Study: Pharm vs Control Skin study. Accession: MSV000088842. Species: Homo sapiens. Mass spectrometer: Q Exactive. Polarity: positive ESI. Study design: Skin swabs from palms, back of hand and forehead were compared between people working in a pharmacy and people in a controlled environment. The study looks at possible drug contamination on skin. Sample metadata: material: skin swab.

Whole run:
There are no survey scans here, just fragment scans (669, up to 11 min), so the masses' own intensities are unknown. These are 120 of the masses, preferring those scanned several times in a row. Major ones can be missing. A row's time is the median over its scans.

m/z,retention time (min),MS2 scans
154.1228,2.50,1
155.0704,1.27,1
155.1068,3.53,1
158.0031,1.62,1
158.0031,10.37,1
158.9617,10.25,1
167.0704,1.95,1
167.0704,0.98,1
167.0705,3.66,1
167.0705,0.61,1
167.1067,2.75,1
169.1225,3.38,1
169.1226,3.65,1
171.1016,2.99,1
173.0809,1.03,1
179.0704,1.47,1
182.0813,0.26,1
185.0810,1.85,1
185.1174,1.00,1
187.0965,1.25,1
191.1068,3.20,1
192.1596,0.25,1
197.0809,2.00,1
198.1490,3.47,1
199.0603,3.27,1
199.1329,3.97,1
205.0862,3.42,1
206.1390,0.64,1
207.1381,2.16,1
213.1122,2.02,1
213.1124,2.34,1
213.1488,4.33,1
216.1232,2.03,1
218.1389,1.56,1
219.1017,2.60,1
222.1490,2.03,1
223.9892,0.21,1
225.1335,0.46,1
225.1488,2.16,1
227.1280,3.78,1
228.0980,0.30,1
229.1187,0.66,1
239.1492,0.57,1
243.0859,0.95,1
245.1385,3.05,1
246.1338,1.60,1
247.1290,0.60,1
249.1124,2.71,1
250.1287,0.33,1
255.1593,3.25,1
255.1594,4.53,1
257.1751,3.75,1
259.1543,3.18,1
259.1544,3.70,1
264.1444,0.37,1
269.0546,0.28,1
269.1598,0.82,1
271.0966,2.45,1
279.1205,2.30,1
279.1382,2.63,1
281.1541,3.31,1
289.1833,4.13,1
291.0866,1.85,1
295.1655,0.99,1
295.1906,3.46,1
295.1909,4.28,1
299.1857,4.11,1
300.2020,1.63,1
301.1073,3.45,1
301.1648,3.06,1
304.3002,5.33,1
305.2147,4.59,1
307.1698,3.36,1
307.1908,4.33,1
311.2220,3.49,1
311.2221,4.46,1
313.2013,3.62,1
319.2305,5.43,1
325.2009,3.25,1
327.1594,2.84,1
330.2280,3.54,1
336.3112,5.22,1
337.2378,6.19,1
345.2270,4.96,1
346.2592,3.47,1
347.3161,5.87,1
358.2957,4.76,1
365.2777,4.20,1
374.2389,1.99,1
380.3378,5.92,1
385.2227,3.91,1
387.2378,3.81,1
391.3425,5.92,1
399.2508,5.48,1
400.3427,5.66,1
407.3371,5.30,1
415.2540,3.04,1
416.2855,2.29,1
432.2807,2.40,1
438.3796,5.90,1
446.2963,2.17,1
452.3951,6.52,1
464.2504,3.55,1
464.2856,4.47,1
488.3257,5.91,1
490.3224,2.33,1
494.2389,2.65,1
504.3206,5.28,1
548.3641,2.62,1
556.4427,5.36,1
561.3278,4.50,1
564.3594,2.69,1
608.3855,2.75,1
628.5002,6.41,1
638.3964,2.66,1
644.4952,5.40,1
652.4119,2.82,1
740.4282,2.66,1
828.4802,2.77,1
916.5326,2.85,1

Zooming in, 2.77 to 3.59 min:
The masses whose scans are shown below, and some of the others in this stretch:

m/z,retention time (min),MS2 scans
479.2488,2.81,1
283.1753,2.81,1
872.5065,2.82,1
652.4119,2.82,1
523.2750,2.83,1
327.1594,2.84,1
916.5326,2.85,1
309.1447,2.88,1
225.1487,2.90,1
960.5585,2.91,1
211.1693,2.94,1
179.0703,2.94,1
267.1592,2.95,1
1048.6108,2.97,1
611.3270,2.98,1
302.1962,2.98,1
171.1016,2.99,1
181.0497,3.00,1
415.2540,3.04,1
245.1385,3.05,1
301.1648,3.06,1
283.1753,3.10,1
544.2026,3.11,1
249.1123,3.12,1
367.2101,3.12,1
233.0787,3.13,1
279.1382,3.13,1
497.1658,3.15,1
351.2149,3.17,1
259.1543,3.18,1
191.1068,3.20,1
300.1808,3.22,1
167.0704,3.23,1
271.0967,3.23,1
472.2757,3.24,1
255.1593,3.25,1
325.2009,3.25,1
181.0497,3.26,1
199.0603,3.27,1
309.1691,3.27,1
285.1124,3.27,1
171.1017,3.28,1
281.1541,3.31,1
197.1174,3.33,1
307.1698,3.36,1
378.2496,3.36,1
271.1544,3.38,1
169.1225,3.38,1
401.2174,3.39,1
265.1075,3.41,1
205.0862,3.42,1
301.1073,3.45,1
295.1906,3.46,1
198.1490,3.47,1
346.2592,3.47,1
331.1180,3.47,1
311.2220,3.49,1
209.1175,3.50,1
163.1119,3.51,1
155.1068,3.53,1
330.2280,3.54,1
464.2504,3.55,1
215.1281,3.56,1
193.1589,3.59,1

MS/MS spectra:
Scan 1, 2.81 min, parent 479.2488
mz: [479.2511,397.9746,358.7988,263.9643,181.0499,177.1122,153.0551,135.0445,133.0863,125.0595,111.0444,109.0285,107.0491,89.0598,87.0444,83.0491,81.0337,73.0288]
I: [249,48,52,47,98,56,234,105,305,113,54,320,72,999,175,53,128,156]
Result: C22H39O11+; most likely C22H38O11 as [M+H]+. No structure assigned.
Fragment ions:
- 73.0288 C3H5O2+
- 81.0337 C5H5O+
- 83.0491 C5H7O+
- 87.0444 C4H7O2+
- 89.0598 C4H9O2+
- 107.0491 C7H7O+
- 109.0285 C6H5O2+
- 111.0444 C6H7O2+
- 125.0595 C7H9O2+
- 133.0863 C6H13O3+
- 135.0445 C8H7O2+
- 153.0551 C8H9O3+
- 177.1122 C8H17O4+
- 181.0499 C9H9O4+
- 479.2511 precursor

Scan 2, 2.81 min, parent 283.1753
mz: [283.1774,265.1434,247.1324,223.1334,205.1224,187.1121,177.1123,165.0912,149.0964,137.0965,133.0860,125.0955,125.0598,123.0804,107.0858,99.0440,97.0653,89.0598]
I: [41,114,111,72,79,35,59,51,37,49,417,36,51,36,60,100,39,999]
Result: Likely Hexaethylene glycol, OCCOCCOCCOCCOCCOCCO (C12H26O7, [M+H]+). Class: Organooxygen compounds.
Chance of each structure for C12H26O7 [M+H]+:
- 0.81 Hexaethylene glycol, OCCOCCOCCOCCOCCOCCO
- 0.19 none of these
Fragment ions:
- 89.0598 C4H9O2+
- 99.0440 C5H7O2+
- 107.0858 C8H11+
- 125.0598 C7H9O2+
- 133.0860 C6H13O3+
- 137.0965 C9H13O+
- 165.0912 C10H13O2+
- 177.1123 C8H17O4+
- 283.1774 precursor

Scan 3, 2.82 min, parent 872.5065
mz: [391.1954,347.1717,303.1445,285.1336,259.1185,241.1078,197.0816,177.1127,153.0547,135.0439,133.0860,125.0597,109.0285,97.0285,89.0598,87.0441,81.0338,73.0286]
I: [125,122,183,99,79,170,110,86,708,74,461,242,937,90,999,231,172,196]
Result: Small ions: 153.0547 C8H9O3+, 133.0860 C6H13O3+, 125.0597 C7H9O2+, 109.0285 C6H5O2+, 97.0285 C5H5O2+, 89.0598 C4H9O2+, 87.0441 C4H7O2+, 81.0338 C5H5O+, 73.0286 C3H5O2+. Possible markers: 133.0860 (polyethylene glycol unit), 89.0598 (polyethylene glycol unit). Formula: undetermined. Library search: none.

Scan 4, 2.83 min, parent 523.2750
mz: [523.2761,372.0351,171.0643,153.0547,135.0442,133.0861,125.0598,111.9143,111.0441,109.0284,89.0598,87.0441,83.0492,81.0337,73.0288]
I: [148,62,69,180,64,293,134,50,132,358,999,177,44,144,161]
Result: Formula candidates: C24H43O12+, score 0.87. If right, neutral C24H42O12, [M+H]+. Assuming C24H43O12+: assigned product ions: 153.0547 C8H9O3+, 135.0442 C8H7O2+, 133.0861 C6H13O3+, 125.0598 C7H9O2+, 111.0441 C6H7O2+, 109.0284 C6H5O2+, 89.0598 C4H9O2+, 87.0441 C4H7O2+, 83.0492 C5H7O+, 81.0337 C5H5O+, 73.0288 C3H5O2+. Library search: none.

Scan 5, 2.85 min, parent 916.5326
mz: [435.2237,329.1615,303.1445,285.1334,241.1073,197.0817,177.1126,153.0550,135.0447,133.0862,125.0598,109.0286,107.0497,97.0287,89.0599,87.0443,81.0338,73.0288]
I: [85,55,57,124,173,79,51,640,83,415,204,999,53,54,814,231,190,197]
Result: Small ions: 153.0550 C8H9O3+, 133.0862 C6H13O3+, 125.0598 C7H9O2+, 109.0286 C6H5O2+, 107.0497 C7H7O+, 97.0287 C5H5O2+, 89.0599 C4H9O2+, 87.0443 C4H7O2+, 81.0338 C5H5O+, 73.0288 C3H5O2+. Possible markers: 133.0862 (polyethylene glycol unit), 89.0599 (polyethylene glycol unit). Formula: undetermined. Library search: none.

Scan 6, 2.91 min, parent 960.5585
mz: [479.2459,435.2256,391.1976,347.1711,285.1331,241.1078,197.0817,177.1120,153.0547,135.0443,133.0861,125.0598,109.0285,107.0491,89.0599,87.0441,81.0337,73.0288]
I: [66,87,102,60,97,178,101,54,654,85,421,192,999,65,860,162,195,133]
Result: Small ions: 153.0547 C8H9O3+, 133.0861 C6H13O3+, 125.0598 C7H9O2+, 109.0285 C6H5O2+, 107.0491 C7H7O+, 89.0599 C4H9O2+, 87.0441 C4H7O2+, 81.0337 C5H5O+, 73.0288 C3H5O2+. Possible markers: 133.0861 (polyethylene glycol unit), 89.0599 (polyethylene glycol unit). Formula: undetermined. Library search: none.

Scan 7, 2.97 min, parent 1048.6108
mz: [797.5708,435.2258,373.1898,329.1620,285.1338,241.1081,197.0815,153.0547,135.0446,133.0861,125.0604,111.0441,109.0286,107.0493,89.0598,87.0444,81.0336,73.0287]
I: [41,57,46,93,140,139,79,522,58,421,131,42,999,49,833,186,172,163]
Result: Small ions: 153.0547 C8H9O3+, 133.0861 C6H13O3+, 109.0286 C6H5O2+, 89.0598 C4H9O2+, 87.0444 C4H7O2+, 81.0336 C5H5O+, 73.0287 C3H5O2+. Possible markers: 133.0861 (polyethylene glycol unit), 89.0598 (polyethylene glycol unit). Formula: undetermined. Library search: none.

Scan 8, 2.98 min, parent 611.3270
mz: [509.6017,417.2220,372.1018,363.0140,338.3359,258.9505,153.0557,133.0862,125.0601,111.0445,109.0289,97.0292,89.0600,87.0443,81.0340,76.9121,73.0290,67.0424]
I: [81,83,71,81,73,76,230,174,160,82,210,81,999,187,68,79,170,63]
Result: C26H52NaO14+; most likely C26H52O14 as [M+Na]+. No structure assigned. This ion alone may not settle the call.
Fragment ions:
- 73.0290 C3H5O2+
- 81.0340 C5H5O+
- 87.0443 C4H7O2+
- 89.0600 C4H9O2+
- 97.0292 C5H5O2+
- 109.0289 C6H5O2+
- 111.0445 C6H7O2+
- 125.0601 C7H9O2+
- 133.0862 C6H13O3+
- 153.0557 C8H9O3+

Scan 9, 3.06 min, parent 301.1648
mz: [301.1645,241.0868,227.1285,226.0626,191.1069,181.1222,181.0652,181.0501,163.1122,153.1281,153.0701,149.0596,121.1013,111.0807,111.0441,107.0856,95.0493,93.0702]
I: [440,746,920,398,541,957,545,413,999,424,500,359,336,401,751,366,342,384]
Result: Best ion formula, uncertain: C15H25O6+.
Fragment ions:
- 93.0702 C7H9+
- 95.0493 C6H7O+
- 107.0856 C8H11+
- 111.0441 C6H7O2+
- 111.0807 C7H11O+
- 121.1013 C9H13+
- 149.0596 C9H9O2+
- 153.0701 C12H9+
- 153.1281 C10H17O+
- 163.1122 C11H15O+
- 181.1222 C11H17O2+
- 191.1069 C12H15O2+
- 227.1285 C12H19O4+ (C3H6O2 lost)
- 301.1645 precursor

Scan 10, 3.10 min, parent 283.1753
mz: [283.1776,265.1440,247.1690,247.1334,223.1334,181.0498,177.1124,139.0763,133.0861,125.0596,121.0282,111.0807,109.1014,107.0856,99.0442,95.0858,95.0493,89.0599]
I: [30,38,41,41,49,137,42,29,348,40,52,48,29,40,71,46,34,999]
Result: Likely Hexaethylene glycol, OCCOCCOCCOCCOCCOCCO (C12H26O7, [M+H]+). Class: Organooxygen compounds.
Chance of each structure for C12H26O7 [M+H]+:
- 0.82 Hexaethylene glycol, OCCOCCOCCOCCOCCOCCO
- 0.18 none of these
Fragment ions:
- 89.0599 C4H9O2+
- 95.0858 C7H11+
- 99.0442 C5H7O2+
- 111.0807 C7H11O+
- 121.0282 C7H5O2+
- 133.0861 C6H13O3+
- 177.1124 C8H17O4+
- 283.1776 precursor

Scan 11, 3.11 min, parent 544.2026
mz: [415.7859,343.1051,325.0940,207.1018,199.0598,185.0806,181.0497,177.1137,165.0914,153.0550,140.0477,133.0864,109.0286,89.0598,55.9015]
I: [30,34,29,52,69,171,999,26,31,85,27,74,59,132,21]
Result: Tentatively COc1cc(C(=O)OCC2OC(Oc3cc(OC)c(OC)c(OC)c3)C(O)C(O)C2O)cc(OC)c1O or a related isomer (C24H30O13, [M+NH4]+). Class: Tannins.
Chance of each structure for C24H30O13 [M+NH4]+:
- 0.38 COc1cc(C(=O)OCC2OC(Oc3cc(OC)c(OC)c(OC)c3)C(O)C(O)C2O)cc(OC)c1O
- 0.62 none of these
Fragment ions:
- 89.0598 C4H9O2+
- 109.0286 C6H5O2+
- 133.0864 C6H13O3+
- 153.0550 C8H9O3+
- 181.0497 C9H9O4+
- 185.0806 C9H13O4+
- 199.0598 C9H11O5+
- 207.1018 C12H15O3+

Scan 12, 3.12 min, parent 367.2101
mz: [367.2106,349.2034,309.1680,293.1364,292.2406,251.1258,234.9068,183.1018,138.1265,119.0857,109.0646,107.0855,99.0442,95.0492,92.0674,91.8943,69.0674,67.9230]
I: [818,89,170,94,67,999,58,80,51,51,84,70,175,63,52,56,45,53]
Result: C18H32NaO6+; most likely C18H32O6 as [M+Na]+. No structure assigned.
Fragment ions:
- 95.0492 C6H7O+
- 99.0442 C5H7O2+
- 107.0855 C8H11+
- 109.0646 C7H9O+
- 119.0857 C9H11+
- 183.1018 C10H15O3+
- 251.1258 C12H20NaO4+
- 293.1364 C14H22NaO5+ (C4H10O lost)
- 309.1680 C15H26NaO5+ (C3H6O lost)
- 367.2106 precursor

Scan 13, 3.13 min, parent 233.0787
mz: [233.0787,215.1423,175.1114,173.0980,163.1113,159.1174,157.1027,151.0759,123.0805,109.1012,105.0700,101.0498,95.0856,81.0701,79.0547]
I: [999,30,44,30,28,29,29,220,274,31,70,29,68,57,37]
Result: C11H14NaO4+; most likely C11H14O4 as [M+Na]+. No structure assigned. This scan alone may not settle the call.
Chance of each structure for C11H14O4 [M+Na]+:
- 0.22 COc1ccc(CCC(=O)O)cc1OC
- 0.03 COc1ccc(OC)c(CCC(=O)O)c1
- 0.75 none of these
Fragment ions:
- 79.0547 C6H7+
- 81.0701 C6H9+
- 95.0856 C7H11+
- 105.0700 C8H9+
- 109.1012 C8H13+
- 123.0805 C8H11O+
- 151.0759 C9H11O2+ (C2H3NaO2 lost)
- 233.0787 precursor

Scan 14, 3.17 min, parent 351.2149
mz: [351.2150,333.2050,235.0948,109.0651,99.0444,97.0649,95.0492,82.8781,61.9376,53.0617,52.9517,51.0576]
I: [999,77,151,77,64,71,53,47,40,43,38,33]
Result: C18H32NaO5+; most likely C18H32O5 as [M+Na]+. No structure assigned. This ion alone may not settle the call.
Fragment ions:
- 95.0492 C6H7O+
- 97.0649 C6H9O+
- 99.0444 C5H7O2+
- 109.0651 C7H9O+
- 235.0948 C11H16NaO4+
- 333.2050 C18H30NaO4+ (H2O lost)
- 351.2150 precursor

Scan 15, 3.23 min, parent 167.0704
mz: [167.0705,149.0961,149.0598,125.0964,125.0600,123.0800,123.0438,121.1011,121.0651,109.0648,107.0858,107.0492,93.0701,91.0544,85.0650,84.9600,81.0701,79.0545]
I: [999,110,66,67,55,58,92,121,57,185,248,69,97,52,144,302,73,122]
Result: Ion formula C9H11O3+; adduct and structure open. Possibly formed in the source.
Fragment ions:
- 79.0545 C6H7+ (C3H4O3 lost)
- 81.0701 C6H9+ (C3H2O3 lost)
- 85.0650 C5H9O+ (C4H2O2 lost)
- 91.0544 C7H7+ (C2H4O3 lost)
- 93.0701 C7H9+ (C2H2O3 lost)
- 107.0492 C7H7O+ (C2H4O2 lost)
- 109.0648 C7H9O+ (C2H2O2 lost)
- 121.0651 C8H9O+ (CH2O2 lost)
- 123.0438 C7H7O2+ (C2H4O lost)
- 123.0800 C8H11O+ (CO2 lost)
- 125.0600 C7H9O2+ (C2H2O lost)
- 149.0598 C9H9O2+ (H2O lost)
- 167.0705 precursor

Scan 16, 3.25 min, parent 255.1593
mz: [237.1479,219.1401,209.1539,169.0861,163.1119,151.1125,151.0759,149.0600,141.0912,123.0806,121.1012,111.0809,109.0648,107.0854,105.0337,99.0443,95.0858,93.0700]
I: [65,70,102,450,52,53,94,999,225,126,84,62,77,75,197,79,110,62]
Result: Ion formula C14H23O4+; adduct and structure open. Possibly formed in the source.
Fragment ions:
- 93.0700 C7H9+
- 95.0858 C7H11+
- 99.0443 C5H7O2+
- 105.0337 C7H5O+
- 107.0854 C8H11+
- 109.0648 C7H9O+
- 111.0809 C7H11O+
- 121.1012 C9H13+
- 123.0806 C8H11O+
- 141.0912 C8H13O2+
- 151.0759 C9H11O2+
- 151.1125 C10H15O+
- 163.1119 C11H15O+ (C3H8O3 lost)
- 169.0861 C9H13O3+ (C5H10O lost)
- 209.1539 C13H21O2+ (CH2O2 lost)
- 237.1479 C14H21O3+ (H2O lost)

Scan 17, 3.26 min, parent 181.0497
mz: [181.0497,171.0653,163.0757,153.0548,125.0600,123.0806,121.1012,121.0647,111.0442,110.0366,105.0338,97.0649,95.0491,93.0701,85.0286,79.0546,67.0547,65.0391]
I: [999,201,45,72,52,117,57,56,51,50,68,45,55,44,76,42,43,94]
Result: Tentatively Syringic acid, COc1cc(C(=O)O)cc(OC)c1O (C9H10O5, [M+H-H2O]+).
Chance of each structure for C9H10O5 [M+H-H2O]+:
- 0.55 Syringic acid, COc1cc(C(=O)O)cc(OC)c1O
- 0.05 3-Hydroxy-4,5-dimethoxybenzoic acid, COc1cc(C(=O)O)cc(O)c1OC
- 0.40 none of these
Fragment ions:
- 65.0391 C5H5+
- 67.0547 C5H7+
- 79.0546 C6H7+
- 85.0286 C4H5O2+ (C5H4O2 lost)
- 93.0701 C7H9+ (C2O4 lost)
- 95.0491 C6H7O+ (C3H2O3 lost)
- 97.0649 C6H9O+ (C3O3 lost)
- 105.0338 C7H5O+ (C2H4O3 lost)
- 110.0366 C6H6O2+•
- 111.0442 C6H7O2+ (C3H2O2 lost)
- 125.0600 C7H9O2+ (C2O2 lost)
- 153.0548 C8H9O3+ (CO lost)
- 181.0497 precursor

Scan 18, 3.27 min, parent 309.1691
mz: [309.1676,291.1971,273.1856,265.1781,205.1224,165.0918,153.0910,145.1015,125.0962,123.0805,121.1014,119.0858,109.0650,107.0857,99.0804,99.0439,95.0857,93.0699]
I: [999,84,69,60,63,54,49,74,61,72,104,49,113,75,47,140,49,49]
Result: Neutral losses: CO2 to 265.1781. Small ions: 145.1015 C11H13+, 125.0962 C8H13O+, 123.0805 C8H11O+, 121.1014 C9H13+, 119.0858 C9H11+, 109.0650 C7H9O+, 107.0857 C8H11+, 99.0804 C6H11O+, 99.0439 C5H7O2+, 95.0857 C7H11+, 93.0699 C7H9+. Formula candidates: C17H25O5+, score 0.17. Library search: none.

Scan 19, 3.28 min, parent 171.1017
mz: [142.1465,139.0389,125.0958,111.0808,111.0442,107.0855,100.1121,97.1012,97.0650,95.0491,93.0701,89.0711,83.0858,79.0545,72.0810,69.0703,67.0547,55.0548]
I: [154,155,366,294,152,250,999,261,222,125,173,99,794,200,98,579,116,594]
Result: C9H15O3+; most likely C9H14O3 as [M+H]+. No structure assigned.
Fragment ions:
- 55.0548 C4H7+
- 67.0547 C5H7+
- 69.0703 C5H9+
- 79.0545 C6H7+ (C3H8O3 lost)
- 83.0858 C6H11+ (C3H4O3 lost)
- 93.0701 C7H9+ (C2H6O3 lost)
- 95.0491 C6H7O+ (C3H8O2 lost)
- 97.0650 C6H9O+ (C3H6O2 lost)
- 97.1012 C7H13+ (C2H2O3 lost)
- 107.0855 C8H11+ (CH2O2 + H2O lost)
- 111.0442 C6H7O2+ (C3H8O lost)
- 111.0808 C7H11O+ (C2H4O2 lost)
- 125.0958 C8H13O+ (CH2O2 lost)

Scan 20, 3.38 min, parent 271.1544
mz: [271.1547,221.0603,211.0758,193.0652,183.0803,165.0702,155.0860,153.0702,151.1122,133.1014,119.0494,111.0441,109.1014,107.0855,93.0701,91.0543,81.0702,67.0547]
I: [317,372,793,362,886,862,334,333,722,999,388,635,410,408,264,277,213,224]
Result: Ion formula C14H23O5+; adduct and structure open. This scan alone may not settle the call.
Fragment ions:
- 67.0547 C5H7+
- 81.0702 C6H9+
- 91.0543 C7H7+
- 93.0701 C7H9+
- 107.0855 C8H11+
- 109.1014 C8H13+
- 111.0441 C6H7O2+
- 119.0494 C8H7O+
- 133.1014 C10H13+
- 151.1122 C10H15O+
- 153.0702 C12H9+
- 155.0860 C12H11+
- 183.0803 C13H11O+
- 271.1547 precursor

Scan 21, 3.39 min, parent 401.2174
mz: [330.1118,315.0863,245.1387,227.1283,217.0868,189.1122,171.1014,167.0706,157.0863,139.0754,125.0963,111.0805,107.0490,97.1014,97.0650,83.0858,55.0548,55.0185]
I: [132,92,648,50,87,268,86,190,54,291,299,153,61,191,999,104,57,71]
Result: Best ion formula, uncertain: C20H33O8+. This spectrum alone may not be enough to confirm it.
Fragment ions:
- 55.0185 C3H3O+
- 55.0548 C4H7+
- 83.0858 C6H11+
- 97.0650 C6H9O+
- 97.1014 C7H13+
- 107.0490 C7H7O+
- 111.0805 C7H11O+
- 125.0963 C8H13O+
- 139.0754 C8H11O2+
- 157.0863 C8H13O3+
- 167.0706 C9H11O3+
- 171.1014 C9H15O3+
- 189.1122 C9H17O4+
- 217.0868 C13H13O3+
- 227.1283 C12H19O4+
- 245.1387 C12H21O5+

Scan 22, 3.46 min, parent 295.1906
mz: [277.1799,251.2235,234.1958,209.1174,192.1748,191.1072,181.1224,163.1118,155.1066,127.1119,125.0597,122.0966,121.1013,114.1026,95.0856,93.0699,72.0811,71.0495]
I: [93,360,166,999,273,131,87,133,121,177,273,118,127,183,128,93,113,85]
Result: Best ion formula, uncertain: C17H27O4+.
Fragment ions:
- 71.0495 C4H7O+
- 93.0699 C7H9+
- 95.0856 C7H11+
- 121.1013 C9H13+
- 125.0597 C7H9O2+
- 127.1119 C8H15O+
- 155.1066 C9H15O2+
- 163.1118 C11H15O+
- 181.1224 C11H17O2+
- 191.1072 C12H15O2+
- 209.1174 C12H17O3+ (C5H10O lost)
- 277.1799 C17H25O3+ (H2O lost)

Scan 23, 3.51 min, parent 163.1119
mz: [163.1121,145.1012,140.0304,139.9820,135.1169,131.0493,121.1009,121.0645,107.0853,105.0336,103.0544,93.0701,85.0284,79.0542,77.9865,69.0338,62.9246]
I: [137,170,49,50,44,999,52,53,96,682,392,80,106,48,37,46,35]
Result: Ion formula C11H15O+; adduct and structure open.
Fragment ions:
- 69.0338 C4H5O+ (C7H10 lost)
- 79.0542 C6H7+ (C5H8O lost)
- 93.0701 C7H9+ (C4H6O lost)
- 103.0544 C8H7+ (C3H8O lost)
- 105.0336 C7H5O+ (C4H10 lost)
- 107.0853 C8H11+ (C3H4O lost)
- 121.0645 C8H9O+ (C3H6 lost)
- 121.1009 C9H13+ (C2H2O lost)
- 135.1169 C10H15+ (CO lost)
- 145.1012 C11H13+ (H2O lost)
- 163.1121 precursor

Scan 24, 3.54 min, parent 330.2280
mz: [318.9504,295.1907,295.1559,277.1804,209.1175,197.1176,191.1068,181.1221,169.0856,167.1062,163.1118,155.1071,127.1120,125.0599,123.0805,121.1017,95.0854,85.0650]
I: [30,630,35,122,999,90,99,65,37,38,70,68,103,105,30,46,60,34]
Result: C17H32NO5+; most likely C17H28O5 as [M+NH4]+. No structure assigned. Some main peaks are unassigned, so the spectrum may be mixed.

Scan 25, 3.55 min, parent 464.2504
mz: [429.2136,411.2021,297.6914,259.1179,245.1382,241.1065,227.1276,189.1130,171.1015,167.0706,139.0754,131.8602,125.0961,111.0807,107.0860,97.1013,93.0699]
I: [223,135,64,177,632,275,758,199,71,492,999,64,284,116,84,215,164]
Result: Best ion formula, uncertain: C21H38NO10+.
Fragment ions:
- 93.0699 C7H9+
- 97.1013 C7H13+
- 107.0860 C8H11+
- 111.0807 C7H11O+
- 125.0961 C8H13O+
- 139.0754 C8H11O2+
- 167.0706 C9H11O3+
- 171.1015 C9H15O3+
- 189.1130 C9H17O4+
- 227.1276 C12H19O4+
- 241.1065 C12H17O5+
- 245.1382 C12H21O5+
- 259.1179 C12H19O6+
- 411.2021 C21H31O8+ (2 H2O + NH3 lost)
- 429.2136 C21H33O9+ (H2O + NH3 lost)

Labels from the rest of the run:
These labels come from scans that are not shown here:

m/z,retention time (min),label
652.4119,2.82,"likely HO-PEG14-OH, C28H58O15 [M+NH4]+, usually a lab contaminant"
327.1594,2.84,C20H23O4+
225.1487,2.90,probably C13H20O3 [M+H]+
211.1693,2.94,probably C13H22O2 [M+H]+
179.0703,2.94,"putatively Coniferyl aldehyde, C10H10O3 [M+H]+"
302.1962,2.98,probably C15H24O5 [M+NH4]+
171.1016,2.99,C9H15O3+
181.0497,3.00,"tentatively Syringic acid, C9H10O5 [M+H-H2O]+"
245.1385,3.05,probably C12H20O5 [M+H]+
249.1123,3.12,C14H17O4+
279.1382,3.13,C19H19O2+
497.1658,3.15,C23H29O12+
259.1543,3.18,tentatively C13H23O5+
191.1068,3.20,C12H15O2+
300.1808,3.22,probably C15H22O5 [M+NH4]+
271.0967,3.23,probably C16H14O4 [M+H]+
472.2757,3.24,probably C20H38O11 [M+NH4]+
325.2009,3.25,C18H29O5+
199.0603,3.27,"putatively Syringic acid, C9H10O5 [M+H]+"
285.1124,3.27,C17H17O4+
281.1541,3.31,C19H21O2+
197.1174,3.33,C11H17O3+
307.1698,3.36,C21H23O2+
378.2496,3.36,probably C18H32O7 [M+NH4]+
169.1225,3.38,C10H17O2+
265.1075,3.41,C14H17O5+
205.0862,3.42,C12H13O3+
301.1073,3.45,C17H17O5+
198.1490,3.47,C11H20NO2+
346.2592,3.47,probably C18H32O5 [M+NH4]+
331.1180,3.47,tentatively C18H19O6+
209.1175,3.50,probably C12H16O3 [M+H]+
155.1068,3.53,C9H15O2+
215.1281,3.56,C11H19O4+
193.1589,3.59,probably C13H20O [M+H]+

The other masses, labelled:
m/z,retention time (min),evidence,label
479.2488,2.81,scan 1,probably C22H38O11 [M+H]+
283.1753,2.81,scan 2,"likely Hexaethylene glycol, C12H26O7 [M+H]+, usually a lab contaminant"
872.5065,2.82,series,"probably an ethoxylated polymer, one of a series with steps of C2H4O"
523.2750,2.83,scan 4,unlabelled
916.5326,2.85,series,"probably an ethoxylated polymer, one of a series with steps of C2H4O"
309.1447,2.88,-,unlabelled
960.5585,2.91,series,"probably an ethoxylated polymer, one of a series with steps of C2H4O"
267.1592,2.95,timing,probably [M+H-H2O]+ of the molecule that gives 302.1962 (C15H24O5)
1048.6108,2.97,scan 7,unlabelled
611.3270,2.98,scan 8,probably C26H52O14 [M+Na]+
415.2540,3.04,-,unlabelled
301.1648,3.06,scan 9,tentatively C15H25O6+
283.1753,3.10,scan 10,"likely Hexaethylene glycol, C12H26O7 [M+H]+, usually a lab contaminant"
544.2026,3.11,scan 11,"tentatively COc1cc(C(=O)OCC2OC(Oc3cc(OC)c(OC)c(OC)c3)C(O)C(O)C2O)cc(OC)c1O or an isomer, C24H30O13 [M+NH4]+"
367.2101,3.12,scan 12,probably C18H32O6 [M+Na]+
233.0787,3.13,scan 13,probably C11H14O4 [M+Na]+
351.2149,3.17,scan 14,probably C18H32O5 [M+Na]+
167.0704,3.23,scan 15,C9H11O3+
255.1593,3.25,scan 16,C14H23O4+
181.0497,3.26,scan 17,"tentatively Syringic acid, C9H10O5 [M+H-H2O]+"
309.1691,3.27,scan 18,unlabelled
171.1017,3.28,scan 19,probably C9H14O3 [M+H]+
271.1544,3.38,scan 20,probably C14H23O5+
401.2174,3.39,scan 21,tentatively C20H33O8+
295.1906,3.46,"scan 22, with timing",probably [M+H-H2O]+ of the molecule that gives 330.2280 (C17H28O5)
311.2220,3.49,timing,probably [M+H-H2O]+ of the molecule that gives 346.2592 (C18H32O5)
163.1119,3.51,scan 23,C11H15O+
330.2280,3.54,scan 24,probably C17H28O5 [M+NH4]+ (the spectrum may be mixed)
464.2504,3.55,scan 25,tentatively C21H38NO10+

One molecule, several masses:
- At 2.98 min, 2 masses probably come from one molecule, C15H24O5: 302.1962 [M+NH4]+ and 267.1592 [M+H-H2O]+.
- At 3.47 min, 2 masses probably come from one molecule, C18H32O5: 346.2592 [M+NH4]+ and 311.2220 [M+H-H2O]+.
- At 3.54 min, 2 masses probably come from one molecule, C17H28O5: 330.2280 [M+NH4]+ and 295.1906 [M+H-H2O]+.